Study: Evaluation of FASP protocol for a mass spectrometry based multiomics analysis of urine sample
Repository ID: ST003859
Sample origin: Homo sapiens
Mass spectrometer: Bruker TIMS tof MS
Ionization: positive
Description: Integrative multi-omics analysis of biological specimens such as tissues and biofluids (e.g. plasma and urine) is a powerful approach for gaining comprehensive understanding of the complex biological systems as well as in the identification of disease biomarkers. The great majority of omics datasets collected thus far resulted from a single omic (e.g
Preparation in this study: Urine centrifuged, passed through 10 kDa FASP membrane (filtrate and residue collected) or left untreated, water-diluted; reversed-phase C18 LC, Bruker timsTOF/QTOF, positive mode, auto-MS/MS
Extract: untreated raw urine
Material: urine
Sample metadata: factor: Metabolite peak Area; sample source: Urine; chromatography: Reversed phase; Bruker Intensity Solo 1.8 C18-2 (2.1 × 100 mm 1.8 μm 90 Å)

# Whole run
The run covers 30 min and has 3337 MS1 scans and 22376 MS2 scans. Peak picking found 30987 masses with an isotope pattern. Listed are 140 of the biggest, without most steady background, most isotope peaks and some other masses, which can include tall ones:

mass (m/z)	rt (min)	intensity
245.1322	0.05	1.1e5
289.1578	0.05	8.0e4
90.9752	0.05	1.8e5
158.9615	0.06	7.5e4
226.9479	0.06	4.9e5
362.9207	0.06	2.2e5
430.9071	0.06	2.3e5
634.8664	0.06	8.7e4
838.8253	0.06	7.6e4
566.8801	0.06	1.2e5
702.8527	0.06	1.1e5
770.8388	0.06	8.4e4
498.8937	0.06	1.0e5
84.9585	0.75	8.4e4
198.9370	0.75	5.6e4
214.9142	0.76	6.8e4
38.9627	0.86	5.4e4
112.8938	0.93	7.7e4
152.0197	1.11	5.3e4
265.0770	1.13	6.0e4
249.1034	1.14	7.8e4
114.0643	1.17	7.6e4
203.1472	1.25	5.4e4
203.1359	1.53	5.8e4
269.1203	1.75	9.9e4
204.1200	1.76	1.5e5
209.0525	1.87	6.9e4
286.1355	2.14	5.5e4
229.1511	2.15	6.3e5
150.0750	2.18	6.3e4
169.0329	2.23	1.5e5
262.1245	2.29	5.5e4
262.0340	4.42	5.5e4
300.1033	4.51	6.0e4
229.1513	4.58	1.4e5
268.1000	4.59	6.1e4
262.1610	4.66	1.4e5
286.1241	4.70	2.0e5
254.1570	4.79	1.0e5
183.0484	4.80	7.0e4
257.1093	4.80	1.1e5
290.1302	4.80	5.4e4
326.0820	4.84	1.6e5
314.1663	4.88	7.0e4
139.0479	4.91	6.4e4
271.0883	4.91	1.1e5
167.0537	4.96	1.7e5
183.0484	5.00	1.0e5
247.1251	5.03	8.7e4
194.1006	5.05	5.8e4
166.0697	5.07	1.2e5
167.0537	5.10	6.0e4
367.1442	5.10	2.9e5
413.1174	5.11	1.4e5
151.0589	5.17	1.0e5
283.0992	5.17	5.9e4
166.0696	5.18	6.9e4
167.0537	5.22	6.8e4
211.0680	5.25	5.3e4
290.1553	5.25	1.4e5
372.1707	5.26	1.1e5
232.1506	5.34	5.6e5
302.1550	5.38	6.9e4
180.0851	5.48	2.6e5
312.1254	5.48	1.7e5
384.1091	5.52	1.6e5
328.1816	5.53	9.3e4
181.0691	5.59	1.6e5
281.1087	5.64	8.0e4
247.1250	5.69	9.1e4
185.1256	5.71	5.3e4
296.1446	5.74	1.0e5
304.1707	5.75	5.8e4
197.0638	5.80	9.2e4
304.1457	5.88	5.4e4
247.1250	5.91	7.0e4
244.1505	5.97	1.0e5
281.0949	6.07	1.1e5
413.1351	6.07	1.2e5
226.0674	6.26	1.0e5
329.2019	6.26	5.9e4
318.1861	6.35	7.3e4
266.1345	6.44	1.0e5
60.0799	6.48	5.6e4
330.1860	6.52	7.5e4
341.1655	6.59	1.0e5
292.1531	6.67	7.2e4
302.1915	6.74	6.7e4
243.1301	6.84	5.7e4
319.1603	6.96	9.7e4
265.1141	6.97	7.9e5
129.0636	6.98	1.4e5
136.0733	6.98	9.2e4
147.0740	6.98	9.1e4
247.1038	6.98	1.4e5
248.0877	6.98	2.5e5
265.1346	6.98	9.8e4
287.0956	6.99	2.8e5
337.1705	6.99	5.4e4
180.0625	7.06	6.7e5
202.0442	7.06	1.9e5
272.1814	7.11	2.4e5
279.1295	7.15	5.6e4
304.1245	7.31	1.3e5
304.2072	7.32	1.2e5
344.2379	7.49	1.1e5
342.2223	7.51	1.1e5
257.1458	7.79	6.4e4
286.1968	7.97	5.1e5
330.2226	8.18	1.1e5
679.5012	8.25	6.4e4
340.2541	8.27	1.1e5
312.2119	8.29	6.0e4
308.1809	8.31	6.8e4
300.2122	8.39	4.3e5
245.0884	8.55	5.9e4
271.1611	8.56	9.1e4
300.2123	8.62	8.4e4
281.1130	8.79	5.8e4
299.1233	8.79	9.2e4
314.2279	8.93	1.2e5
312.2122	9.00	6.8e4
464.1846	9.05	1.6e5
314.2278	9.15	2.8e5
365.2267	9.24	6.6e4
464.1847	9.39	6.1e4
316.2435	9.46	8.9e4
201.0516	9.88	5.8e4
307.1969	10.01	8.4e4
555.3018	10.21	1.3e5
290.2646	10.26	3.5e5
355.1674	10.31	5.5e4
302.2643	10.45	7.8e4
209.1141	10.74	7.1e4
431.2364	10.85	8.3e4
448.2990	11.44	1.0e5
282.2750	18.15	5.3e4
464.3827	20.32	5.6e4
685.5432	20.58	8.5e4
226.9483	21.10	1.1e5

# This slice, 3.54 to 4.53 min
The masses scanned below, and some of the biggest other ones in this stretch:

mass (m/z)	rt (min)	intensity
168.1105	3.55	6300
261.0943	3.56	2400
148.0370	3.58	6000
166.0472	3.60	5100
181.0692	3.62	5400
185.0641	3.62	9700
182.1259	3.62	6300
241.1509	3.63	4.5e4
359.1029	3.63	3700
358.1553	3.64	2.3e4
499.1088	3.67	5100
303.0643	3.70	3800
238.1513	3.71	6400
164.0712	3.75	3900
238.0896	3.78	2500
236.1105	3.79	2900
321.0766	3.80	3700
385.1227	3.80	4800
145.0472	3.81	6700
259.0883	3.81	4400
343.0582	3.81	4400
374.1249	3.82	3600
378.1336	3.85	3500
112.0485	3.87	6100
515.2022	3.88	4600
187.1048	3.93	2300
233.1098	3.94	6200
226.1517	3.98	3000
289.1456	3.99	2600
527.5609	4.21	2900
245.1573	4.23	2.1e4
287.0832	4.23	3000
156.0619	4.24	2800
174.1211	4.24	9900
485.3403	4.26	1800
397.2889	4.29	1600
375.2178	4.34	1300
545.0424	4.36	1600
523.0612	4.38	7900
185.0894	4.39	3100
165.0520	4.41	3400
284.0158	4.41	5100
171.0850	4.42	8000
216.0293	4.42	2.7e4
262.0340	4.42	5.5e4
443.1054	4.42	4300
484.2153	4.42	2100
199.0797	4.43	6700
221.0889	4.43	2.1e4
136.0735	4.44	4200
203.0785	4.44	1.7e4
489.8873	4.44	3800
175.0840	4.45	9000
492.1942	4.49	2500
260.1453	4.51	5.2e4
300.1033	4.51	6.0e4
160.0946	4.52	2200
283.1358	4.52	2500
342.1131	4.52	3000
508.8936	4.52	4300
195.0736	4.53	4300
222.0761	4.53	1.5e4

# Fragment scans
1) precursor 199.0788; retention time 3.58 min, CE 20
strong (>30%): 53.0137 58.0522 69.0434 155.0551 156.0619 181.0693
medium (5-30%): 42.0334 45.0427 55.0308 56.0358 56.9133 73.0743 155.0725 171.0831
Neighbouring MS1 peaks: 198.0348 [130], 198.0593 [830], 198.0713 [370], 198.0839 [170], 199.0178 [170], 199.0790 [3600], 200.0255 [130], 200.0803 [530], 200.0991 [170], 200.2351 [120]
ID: Likely formula C7H10N4O3 ([M+H]+, ion C7H11N4O3+). A better scan would help confirm this.
Ranked candidates for C7H10N4O3 [M+H]+: 9% N-(2-amino-4,6-dimethoxypyrimidin-5-yl)formamide, COc1nc(N)nc(OC)c1NC=O; 3% 6-Amino-5-(N-methylformylamino)-1-methyluracil, CN(C=O)c1c(N)n(C)c(=O)[nH]c1=O; 88% something else
Fragment ions: 42.0334 = C2H4N+; 53.0137 = C2HN2+; 69.0434 = C3H5N2+; 73.0743 = C3H9N2+; 155.0551 = C5H7N4O2+ loss of C2H4O; 181.0693 = C7H9N4O2+ loss of H2O

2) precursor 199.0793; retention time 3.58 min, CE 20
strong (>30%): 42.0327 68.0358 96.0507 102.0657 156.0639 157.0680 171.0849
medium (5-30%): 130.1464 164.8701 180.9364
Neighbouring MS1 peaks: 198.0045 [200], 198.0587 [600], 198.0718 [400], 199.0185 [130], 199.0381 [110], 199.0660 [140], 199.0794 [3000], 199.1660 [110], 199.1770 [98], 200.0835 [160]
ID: Likely formula C7H10N4O3 ([M+H]+, ion C7H11N4O3+). A better scan would help confirm this.
Ranked candidates for C7H10N4O3 [M+H]+: 9% N-(2-amino-4,6-dimethoxypyrimidin-5-yl)formamide, COc1nc(N)nc(OC)c1NC=O; 3% 6-Amino-5-(N-methylformylamino)-1-methyluracil, CN(C=O)c1c(N)n(C)c(=O)[nH]c1=O; 88% something else
Fragment ions: 42.0327 = C2H4N+; 102.0657 = C3H8N3O+ loss of C4H3NO2; 171.0849 = C6H11N4O2+ loss of CO

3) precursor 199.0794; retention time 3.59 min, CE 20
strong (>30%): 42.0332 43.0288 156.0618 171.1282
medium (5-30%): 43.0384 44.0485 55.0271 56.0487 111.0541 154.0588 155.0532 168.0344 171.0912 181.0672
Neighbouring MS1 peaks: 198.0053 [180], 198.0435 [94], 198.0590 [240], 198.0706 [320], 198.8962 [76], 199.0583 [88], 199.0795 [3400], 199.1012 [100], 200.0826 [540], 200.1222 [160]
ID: Likely formula C7H10N4O3 ([M+H]+, ion C7H11N4O3+). A better scan would help confirm this.
Ranked candidates for C7H10N4O3 [M+H]+: 9% N-(2-amino-4,6-dimethoxypyrimidin-5-yl)formamide, COc1nc(N)nc(OC)c1NC=O; 3% 6-Amino-5-(N-methylformylamino)-1-methyluracil, CN(C=O)c1c(N)n(C)c(=O)[nH]c1=O; 88% something else
Fragment ions: 42.0332 = C2H4N+; 44.0485 = C2H6N+; 55.0271 = C2H3N2+; 56.0487 = C3H6N+; 111.0541 = C5H7N2O+ loss of C2H4N2O2; 154.0588 = C6H8N3O2+ loss of CH3NO

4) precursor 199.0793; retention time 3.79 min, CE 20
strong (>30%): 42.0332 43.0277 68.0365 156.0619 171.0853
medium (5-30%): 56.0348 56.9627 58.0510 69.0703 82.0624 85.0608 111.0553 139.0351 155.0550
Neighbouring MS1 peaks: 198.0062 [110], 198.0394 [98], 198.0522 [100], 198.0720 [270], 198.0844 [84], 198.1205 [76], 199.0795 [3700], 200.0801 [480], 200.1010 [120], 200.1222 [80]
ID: Likely formula C7H10N4O3 ([M+H]+, ion C7H11N4O3+). A better scan would help confirm this.
Ranked candidates for C7H10N4O3 [M+H]+: 9% N-(2-amino-4,6-dimethoxypyrimidin-5-yl)formamide, COc1nc(N)nc(OC)c1NC=O; 3% 6-Amino-5-(N-methylformylamino)-1-methyluracil, CN(C=O)c1c(N)n(C)c(=O)[nH]c1=O; 88% something else
Fragment ions: 42.0332 = C2H4N+; 69.0703 = C5H9+; 111.0553 = C5H7N2O+ loss of C2H4N2O2; 155.0550 = C5H7N4O2+ loss of C2H4O; 171.0853 = C6H11N4O2+ loss of CO

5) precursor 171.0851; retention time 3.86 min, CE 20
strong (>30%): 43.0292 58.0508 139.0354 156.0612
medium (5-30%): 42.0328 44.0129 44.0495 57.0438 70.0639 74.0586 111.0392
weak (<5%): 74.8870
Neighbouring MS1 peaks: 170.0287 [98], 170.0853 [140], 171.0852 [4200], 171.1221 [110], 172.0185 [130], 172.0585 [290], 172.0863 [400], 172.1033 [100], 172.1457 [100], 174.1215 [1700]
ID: This mass peaks at the same time as that of scan 2, whose fragments include this mass, so it may be a piece broken off in the ion source. Without that clue: Composition C6H11N4O2+; not identified further. Likely class: Diazines.
Fragment ions: 42.0328 = C2H4N+; 44.0129 = CH2NO+; 44.0495 = C2H6N+; 57.0438 = C2H5N2+; 70.0639 = C4H8N+; 74.0586 = C3H8NO+ loss of C3H3N3O

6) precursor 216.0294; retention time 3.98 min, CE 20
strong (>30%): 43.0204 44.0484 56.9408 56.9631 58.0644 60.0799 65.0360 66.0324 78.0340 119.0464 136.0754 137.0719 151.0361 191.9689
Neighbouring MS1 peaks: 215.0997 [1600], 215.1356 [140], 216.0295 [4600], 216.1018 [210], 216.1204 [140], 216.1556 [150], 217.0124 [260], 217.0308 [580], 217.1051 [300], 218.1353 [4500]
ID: Low-mass fragments fit 58.0644 C3H8N+, 44.0484 C2H6N+.

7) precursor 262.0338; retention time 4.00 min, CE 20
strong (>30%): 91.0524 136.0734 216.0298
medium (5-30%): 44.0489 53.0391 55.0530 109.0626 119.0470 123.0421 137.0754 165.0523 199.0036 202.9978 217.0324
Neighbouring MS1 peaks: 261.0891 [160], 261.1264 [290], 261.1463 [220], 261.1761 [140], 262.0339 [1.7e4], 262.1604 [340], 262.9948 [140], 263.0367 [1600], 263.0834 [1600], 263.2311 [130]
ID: Likely tyrosine O-sulfate, NC(Cc1ccc(OS(=O)(=O)O)cc1)C(=O)O (C9H11NO6S, [M+H]+). Likely class: Carboxylic acids and derivatives.
Ranked candidates for C9H11NO6S [M+H]+: 74% tyrosine O-sulfate, NC(Cc1ccc(OS(=O)(=O)O)cc1)C(=O)O; 26% something else
Fragment ions: 44.0489 = C2H6N+; 53.0391 = C4H5+; 55.0530 = C4H7+; 91.0524 = C7H7+ benzyl/tropylium; 109.0626 = C7H9O+; 119.0470 = C8H7O+; 123.0421 = C7H7O2+; 136.0734 = C8H10NO+ tyrosine immonium; 165.0523 = C9H9O3+ loss of H3NO3S; 199.0036 = C8H7O4S+ loss of CH5NO2; 202.9978 = C7H7O5S+ loss of C2H5NO; 216.0298 = C8H10NO4S+ loss of CH2O2

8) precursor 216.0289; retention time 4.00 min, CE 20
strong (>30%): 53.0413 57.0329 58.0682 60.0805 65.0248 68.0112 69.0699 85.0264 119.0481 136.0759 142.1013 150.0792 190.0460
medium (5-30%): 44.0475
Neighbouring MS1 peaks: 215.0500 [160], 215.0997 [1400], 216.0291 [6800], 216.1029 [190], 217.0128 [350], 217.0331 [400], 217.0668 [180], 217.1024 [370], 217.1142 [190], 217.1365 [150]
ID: Elutes with scan 7, which has this ion among its fragments, so it may be a piece formed before the scan. Without that clue: Low-mass fragments fit 68.0112 C3H2NO+, 60.0805 C3H10N+, 44.0475 C2H6N+. Candidate ion formulas, none certain: C8H10NO4S+, score 0.39.

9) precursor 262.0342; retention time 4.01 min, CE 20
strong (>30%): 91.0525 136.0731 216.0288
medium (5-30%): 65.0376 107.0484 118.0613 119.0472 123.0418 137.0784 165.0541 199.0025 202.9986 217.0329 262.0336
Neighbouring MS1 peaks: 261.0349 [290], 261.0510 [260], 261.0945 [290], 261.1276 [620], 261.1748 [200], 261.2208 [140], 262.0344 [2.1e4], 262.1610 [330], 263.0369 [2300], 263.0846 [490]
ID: Composition C9H12NO6S+; not identified further.

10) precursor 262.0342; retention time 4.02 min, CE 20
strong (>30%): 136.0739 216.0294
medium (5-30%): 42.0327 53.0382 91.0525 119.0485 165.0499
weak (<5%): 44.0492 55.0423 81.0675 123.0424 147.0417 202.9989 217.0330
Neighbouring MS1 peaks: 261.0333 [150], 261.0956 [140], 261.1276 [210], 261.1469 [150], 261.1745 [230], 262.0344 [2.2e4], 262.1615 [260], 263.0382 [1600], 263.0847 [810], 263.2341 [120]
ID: Likely tyrosine O-sulfate, NC(Cc1ccc(OS(=O)(=O)O)cc1)C(=O)O (C9H11NO6S, [M+H]+). Likely class: Carboxylic acids and derivatives.
Ranked candidates for C9H11NO6S [M+H]+: 74% tyrosine O-sulfate, NC(Cc1ccc(OS(=O)(=O)O)cc1)C(=O)O; 26% something else
Fragment ions: 42.0327 = C2H4N+; 53.0382 = C4H5+; 91.0525 = C7H7+ benzyl/tropylium; 119.0485 = C8H7O+; 123.0424 = C7H7O2+; 136.0739 = C8H10NO+ tyrosine immonium; 216.0294 = C8H10NO4S+ loss of CH2O2

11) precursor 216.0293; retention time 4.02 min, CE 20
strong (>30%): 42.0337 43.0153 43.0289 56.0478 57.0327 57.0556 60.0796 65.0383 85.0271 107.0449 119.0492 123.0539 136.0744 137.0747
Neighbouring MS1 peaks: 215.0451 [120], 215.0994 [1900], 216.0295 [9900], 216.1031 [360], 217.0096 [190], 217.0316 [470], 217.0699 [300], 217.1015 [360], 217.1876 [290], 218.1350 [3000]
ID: Elutes with scan 7, whose fragments include this mass, so it may be a piece broken off in the ion source. From this scan alone: Neutral losses: SO3 to 136.0744. Low-mass fragments fit 57.0327 C3H5O+, 56.0478 C3H6N+, 42.0337 C2H4N+. Candidate ion formulas, none certain: C8H10NO4S+, score 0.40.

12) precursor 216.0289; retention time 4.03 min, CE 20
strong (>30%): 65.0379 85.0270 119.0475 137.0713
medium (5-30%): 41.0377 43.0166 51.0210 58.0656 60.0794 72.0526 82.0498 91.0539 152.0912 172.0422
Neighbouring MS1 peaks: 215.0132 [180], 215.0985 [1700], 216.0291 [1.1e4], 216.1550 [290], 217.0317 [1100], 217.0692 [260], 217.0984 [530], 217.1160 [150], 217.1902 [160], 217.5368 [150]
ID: Comes out with scan 7, whose fragments include this mass, so it may be a piece broken off in the ion source. Without that clue: Low-mass fragments fit 58.0656 C3H8N+, 43.0166 C2H3O+.

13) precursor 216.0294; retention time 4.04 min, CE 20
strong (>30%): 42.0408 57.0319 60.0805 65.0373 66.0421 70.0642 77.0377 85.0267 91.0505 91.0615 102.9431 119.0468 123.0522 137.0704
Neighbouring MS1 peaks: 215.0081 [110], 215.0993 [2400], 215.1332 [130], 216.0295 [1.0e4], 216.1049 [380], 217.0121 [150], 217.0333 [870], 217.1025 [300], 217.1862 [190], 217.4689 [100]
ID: Comes out with scan 7, whose fragments include this mass, so it may be a piece broken off in the ion source. From this scan alone: Low-mass fragments fit 70.0642 C4H8N+, 57.0319 C3H5O+.

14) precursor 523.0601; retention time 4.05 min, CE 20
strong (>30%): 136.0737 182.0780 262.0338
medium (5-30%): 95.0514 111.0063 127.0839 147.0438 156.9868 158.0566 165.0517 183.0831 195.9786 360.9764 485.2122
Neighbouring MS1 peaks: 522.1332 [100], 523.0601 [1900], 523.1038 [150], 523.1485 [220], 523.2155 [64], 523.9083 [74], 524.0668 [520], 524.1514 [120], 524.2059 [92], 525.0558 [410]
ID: Comes out with scan 7, and together they fit one molecule, C9H11NO6S, as [M+H]+ there and [2M+H]+ here. That would make the ion C18H23N2O12S2+.
Fragment ions: 111.0063 = C5H3O3+; 136.0737 = C8H10NO+; 147.0438 = C9H7O2+; 360.9764 = C11H9N2O8S2+

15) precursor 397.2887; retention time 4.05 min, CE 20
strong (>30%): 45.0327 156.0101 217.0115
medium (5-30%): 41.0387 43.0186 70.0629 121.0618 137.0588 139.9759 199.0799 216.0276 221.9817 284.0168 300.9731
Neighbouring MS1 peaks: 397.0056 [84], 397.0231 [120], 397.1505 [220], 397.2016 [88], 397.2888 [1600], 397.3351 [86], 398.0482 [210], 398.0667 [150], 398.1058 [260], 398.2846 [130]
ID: Low-mass fragments fit 70.0629 C4H8N+, 45.0327 C2H5O+, 43.0186 C2H3O+, 41.0387 C3H5+.

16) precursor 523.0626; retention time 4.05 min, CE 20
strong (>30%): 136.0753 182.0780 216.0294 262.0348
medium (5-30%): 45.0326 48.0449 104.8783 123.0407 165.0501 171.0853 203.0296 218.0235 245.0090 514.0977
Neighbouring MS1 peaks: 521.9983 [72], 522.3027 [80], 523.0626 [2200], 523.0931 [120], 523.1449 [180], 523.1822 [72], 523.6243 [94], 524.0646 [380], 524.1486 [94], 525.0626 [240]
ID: Elutes with scan 7, and the two masses fit one molecule, C9H11NO6S, as [M+H]+ there and [2M+H]+ here. That would make the ion C18H23N2O12S2+.
Fragment ions: 45.0326 = C2H5O+; 48.0449 = CH6NO+; 123.0407 = C2H7N2O4+; 136.0753 = C8H10NO+

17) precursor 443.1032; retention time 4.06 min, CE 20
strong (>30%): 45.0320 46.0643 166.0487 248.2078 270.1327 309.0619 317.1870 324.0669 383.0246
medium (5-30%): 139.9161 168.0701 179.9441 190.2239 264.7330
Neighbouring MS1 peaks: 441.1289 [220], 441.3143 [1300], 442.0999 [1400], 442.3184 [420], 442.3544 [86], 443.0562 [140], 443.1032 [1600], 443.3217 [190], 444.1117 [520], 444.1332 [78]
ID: Low-mass fragments fit 46.0643 C2H8N+, 45.0320 C2H5O+.

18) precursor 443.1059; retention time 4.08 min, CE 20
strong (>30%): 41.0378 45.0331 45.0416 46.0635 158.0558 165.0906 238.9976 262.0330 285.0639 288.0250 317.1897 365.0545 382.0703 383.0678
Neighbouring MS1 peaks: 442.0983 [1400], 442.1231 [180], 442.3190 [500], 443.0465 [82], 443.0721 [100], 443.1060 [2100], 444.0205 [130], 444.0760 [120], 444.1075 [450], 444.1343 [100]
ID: Low-mass fragments fit 46.0635 C2H8N+, 45.0331 C2H5O+, 41.0378 C3H5+.

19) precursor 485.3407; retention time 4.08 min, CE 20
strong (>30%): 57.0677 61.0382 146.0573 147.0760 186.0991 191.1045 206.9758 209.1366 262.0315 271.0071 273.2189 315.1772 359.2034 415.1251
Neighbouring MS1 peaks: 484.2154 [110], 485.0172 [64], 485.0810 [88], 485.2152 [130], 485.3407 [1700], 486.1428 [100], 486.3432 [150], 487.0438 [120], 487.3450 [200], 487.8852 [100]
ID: Low-mass fragments fit 57.0677 C4H9+.

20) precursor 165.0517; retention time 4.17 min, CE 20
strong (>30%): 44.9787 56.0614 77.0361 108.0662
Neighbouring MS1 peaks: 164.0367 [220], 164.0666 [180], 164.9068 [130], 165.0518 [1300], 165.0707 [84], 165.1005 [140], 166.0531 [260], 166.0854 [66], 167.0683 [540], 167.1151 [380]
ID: Tentative composition C9H9O3+. A better scan would help confirm this. Much of the strong signal is not assigned to this ion.

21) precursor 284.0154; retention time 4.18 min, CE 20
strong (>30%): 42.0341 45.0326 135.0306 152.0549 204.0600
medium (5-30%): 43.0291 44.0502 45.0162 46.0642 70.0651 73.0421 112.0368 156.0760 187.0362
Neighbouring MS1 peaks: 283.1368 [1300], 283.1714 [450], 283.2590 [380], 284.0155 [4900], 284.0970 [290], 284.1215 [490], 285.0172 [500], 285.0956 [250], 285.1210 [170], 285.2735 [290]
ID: Appears at about the same time as scan 7, and the two masses fit one molecule, C9H11NO6S, as [M+H]+ there and [M+Na]+ here. Likely tyrosine O-sulfate, NC(Cc1ccc(OS(=O)(=O)O)cc1)C(=O)O (C9H11NO6S, [M+Na]+). Likely class: Carboxylic acids and derivatives. Another ion of the same compound would help confirm this.
Fragment ions: 42.0341 = C2H4N+; 44.0502 = C2H6N+; 45.0326 = C2H5O+; 46.0642 = C2H8N+; 70.0651 = C4H8N+; 112.0368 = C3H7NNaO2+; 187.0362 = C9H8NaO3+ loss of H3NO3S; 204.0600 = C9H11NNaO3+ loss of SO3

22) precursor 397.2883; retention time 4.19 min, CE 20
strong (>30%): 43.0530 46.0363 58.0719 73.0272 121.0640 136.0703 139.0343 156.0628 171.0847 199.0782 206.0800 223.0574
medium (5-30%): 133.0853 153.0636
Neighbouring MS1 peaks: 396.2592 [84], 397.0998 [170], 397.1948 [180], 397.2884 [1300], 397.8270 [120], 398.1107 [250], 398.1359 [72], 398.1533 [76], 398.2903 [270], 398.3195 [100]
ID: Low-mass fragments fit 73.0272 C3H5O2+, 43.0530 C3H7+.

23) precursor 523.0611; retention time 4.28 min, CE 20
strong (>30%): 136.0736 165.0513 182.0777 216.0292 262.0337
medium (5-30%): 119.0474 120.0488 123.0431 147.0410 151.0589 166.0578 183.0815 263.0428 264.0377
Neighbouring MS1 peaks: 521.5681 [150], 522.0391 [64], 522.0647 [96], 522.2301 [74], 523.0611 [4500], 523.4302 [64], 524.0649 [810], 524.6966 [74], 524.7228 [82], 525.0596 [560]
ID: This mass peaks at the same time as that of scan 7, and the two masses fit one molecule, C9H11NO6S, as [M+H]+ there and [2M+H]+ here. So this ion is probably C18H23N2O12S2+.
Fragment ions: 119.0474 = C8H7O+; 120.0488 = C4H10NOS+; 123.0431 = C7H7O2+; 136.0736 = C8H10NO+; 147.0410 = C4H7N2O4+

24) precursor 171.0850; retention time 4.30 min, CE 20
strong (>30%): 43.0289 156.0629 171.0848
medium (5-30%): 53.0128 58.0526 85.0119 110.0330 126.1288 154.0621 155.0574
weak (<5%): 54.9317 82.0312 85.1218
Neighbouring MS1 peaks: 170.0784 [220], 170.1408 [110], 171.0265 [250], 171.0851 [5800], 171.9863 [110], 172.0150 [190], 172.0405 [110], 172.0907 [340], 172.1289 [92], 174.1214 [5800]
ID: This mass peaks at the same time as that of scan 2, which has this ion among its fragments, so it may be a piece formed before the scan. Going by this scan only: Composition C6H11N4O2+; not identified further. Likely class: Diazines.
Fragment ions: 53.0128 = C2HN2+; 110.0330 = C4H4N3O+ loss of C2H7NO; 154.0621 = C6H8N3O2+ loss of NH3; 155.0574 = C5H7N4O2+ loss of CH4; 171.0848 = C6H11N4O2+ (precursor)

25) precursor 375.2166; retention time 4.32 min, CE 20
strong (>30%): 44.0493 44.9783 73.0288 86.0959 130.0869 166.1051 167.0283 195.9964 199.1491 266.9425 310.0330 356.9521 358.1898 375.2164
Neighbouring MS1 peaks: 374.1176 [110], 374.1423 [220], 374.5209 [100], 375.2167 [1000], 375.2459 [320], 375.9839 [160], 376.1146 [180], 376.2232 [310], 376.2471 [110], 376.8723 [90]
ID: Neutral losses: NH3 to 358.1898. Low-mass fragments fit 86.0959 C5H12N+, 73.0288 C3H5O2+, 44.0493 C2H6N+.

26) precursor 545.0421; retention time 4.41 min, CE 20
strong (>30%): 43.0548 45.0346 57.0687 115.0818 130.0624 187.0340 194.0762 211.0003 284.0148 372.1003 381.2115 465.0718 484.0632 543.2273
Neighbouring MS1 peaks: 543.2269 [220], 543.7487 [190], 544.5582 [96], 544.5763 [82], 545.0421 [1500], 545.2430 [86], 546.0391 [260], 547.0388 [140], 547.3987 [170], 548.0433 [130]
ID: This mass peaks at the same time as that of scan 7, and together they fit one molecule, C9H11NO6S, as [M+H]+ there and [2M+Na]+ here. [2M+Na]+ of C9H11NO6S; best candidate, uncertain: tyrosine O-sulfate, NC(Cc1ccc(OS(=O)(=O)O)cc1)C(=O)O. Another ion of the same compound would help confirm this.
Fragment ions: 43.0548 = C3H7+; 45.0346 = C2H5O+; 57.0687 = C4H9+; 130.0624 = C7H9NNa+; 194.0762 = C8H13NNaO3+

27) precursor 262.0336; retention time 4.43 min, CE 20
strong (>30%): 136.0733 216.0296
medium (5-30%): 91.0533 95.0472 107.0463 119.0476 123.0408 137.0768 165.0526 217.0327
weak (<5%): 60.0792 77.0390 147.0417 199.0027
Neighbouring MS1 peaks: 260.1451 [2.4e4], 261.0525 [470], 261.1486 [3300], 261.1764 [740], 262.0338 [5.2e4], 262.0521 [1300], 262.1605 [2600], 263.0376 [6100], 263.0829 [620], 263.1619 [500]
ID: Likely tyrosine O-sulfate, NC(Cc1ccc(OS(=O)(=O)O)cc1)C(=O)O (C9H11NO6S, [M+H]+). Likely class: Carboxylic acids and derivatives.
Ranked candidates for C9H11NO6S [M+H]+: 75% tyrosine O-sulfate, NC(Cc1ccc(OS(=O)(=O)O)cc1)C(=O)O; 25% something else
Fragment ions: 77.0390 = C6H5+ phenyl; 91.0533 = C7H7+ benzyl/tropylium; 95.0472 = C6H7O+; 119.0476 = C8H7O+; 136.0733 = C8H10NO+ tyrosine immonium; 165.0526 = C9H9O3+ loss of H3NO3S; 216.0296 = C8H10NO4S+ loss of CH2O2

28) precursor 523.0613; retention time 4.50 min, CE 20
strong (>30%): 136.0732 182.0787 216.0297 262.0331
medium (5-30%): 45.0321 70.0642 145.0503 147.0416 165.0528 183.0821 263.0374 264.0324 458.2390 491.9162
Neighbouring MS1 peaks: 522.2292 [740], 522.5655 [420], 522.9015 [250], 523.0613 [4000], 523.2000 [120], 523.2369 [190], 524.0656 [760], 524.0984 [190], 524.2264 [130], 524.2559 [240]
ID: This mass peaks at the same time as that of scan 7, and together they fit one molecule, C9H11NO6S, as [M+H]+ there and [2M+H]+ here. That would make the ion C18H23N2O12S2+.
Fragment ions: 45.0321 = C2H5O+; 70.0642 = C4H8N+; 136.0732 = C8H10NO+; 145.0503 = C6H9O4+; 147.0416 = C9H7O2+; 165.0528 = C9H9O3+; 182.0787 = C9H12NO3+

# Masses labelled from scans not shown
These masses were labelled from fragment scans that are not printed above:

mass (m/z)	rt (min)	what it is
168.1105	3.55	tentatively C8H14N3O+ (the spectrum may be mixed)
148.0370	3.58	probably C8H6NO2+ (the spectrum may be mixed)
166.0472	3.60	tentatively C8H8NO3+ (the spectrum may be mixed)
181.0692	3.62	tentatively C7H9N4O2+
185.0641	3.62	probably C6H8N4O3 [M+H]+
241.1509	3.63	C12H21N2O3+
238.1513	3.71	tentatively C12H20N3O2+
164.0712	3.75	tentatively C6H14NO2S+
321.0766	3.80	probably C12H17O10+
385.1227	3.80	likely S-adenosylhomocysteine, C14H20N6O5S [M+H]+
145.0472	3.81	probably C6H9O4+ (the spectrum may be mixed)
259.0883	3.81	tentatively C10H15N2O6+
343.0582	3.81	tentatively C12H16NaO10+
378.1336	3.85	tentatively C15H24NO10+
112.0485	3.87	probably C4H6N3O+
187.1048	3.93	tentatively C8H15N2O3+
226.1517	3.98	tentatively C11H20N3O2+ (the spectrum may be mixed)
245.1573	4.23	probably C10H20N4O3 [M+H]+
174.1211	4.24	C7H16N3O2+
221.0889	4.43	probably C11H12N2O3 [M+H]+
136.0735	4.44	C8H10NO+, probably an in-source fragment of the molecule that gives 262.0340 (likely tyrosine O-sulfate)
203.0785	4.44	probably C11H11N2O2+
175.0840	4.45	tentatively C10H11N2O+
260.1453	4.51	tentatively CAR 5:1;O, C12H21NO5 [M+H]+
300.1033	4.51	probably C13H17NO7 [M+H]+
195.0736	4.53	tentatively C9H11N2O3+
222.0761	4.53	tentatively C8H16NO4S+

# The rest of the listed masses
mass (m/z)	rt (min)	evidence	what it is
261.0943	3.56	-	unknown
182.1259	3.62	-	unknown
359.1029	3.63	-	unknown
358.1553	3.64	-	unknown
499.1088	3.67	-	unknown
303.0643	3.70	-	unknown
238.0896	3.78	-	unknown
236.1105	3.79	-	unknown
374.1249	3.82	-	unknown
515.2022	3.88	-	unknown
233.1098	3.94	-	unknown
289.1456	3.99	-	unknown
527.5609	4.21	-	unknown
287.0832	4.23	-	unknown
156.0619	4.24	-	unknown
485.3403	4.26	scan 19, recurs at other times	unknown (perhaps background, or a peak's tail)
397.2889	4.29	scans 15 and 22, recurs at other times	unknown (perhaps background, or a peak's tail)
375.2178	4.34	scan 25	unknown
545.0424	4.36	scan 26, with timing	probably [2M+Na]+ of the molecule that gives 262.0340 (likely tyrosine O-sulfate)
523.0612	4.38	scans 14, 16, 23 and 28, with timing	probably [2M+H]+ of the molecule that gives 262.0340 (likely tyrosine O-sulfate)
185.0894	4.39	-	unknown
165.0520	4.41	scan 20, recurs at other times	tentatively C9H9O3+ (the spectrum may be mixed) (perhaps background, or a peak's tail)
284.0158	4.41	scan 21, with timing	probably [M+Na]+ of the molecule that gives 262.0340 (likely tyrosine O-sulfate)
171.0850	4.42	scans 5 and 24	C6H11N4O2+
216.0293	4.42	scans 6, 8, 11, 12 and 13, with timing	probably an in-source fragment of the molecule that gives 262.0340 (likely tyrosine O-sulfate)
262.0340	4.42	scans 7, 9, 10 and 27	likely tyrosine O-sulfate, C9H11NO6S [M+H]+
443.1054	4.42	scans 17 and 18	unknown
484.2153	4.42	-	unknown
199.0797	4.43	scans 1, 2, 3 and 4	probably C7H10N4O3 [M+H]+
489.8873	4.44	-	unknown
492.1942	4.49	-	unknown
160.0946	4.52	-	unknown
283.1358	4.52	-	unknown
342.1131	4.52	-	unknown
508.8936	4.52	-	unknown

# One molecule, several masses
- At 4.42 min, 6 masses probably come from one molecule, likely tyrosine O-sulfate (C9H11NO6S): 262.0340 [M+H]+, 284.0158 [M+Na]+, 523.0612 [2M+H]+, 545.0424 [2M+Na]+, 136.0735 fragment and 216.0293 fragment.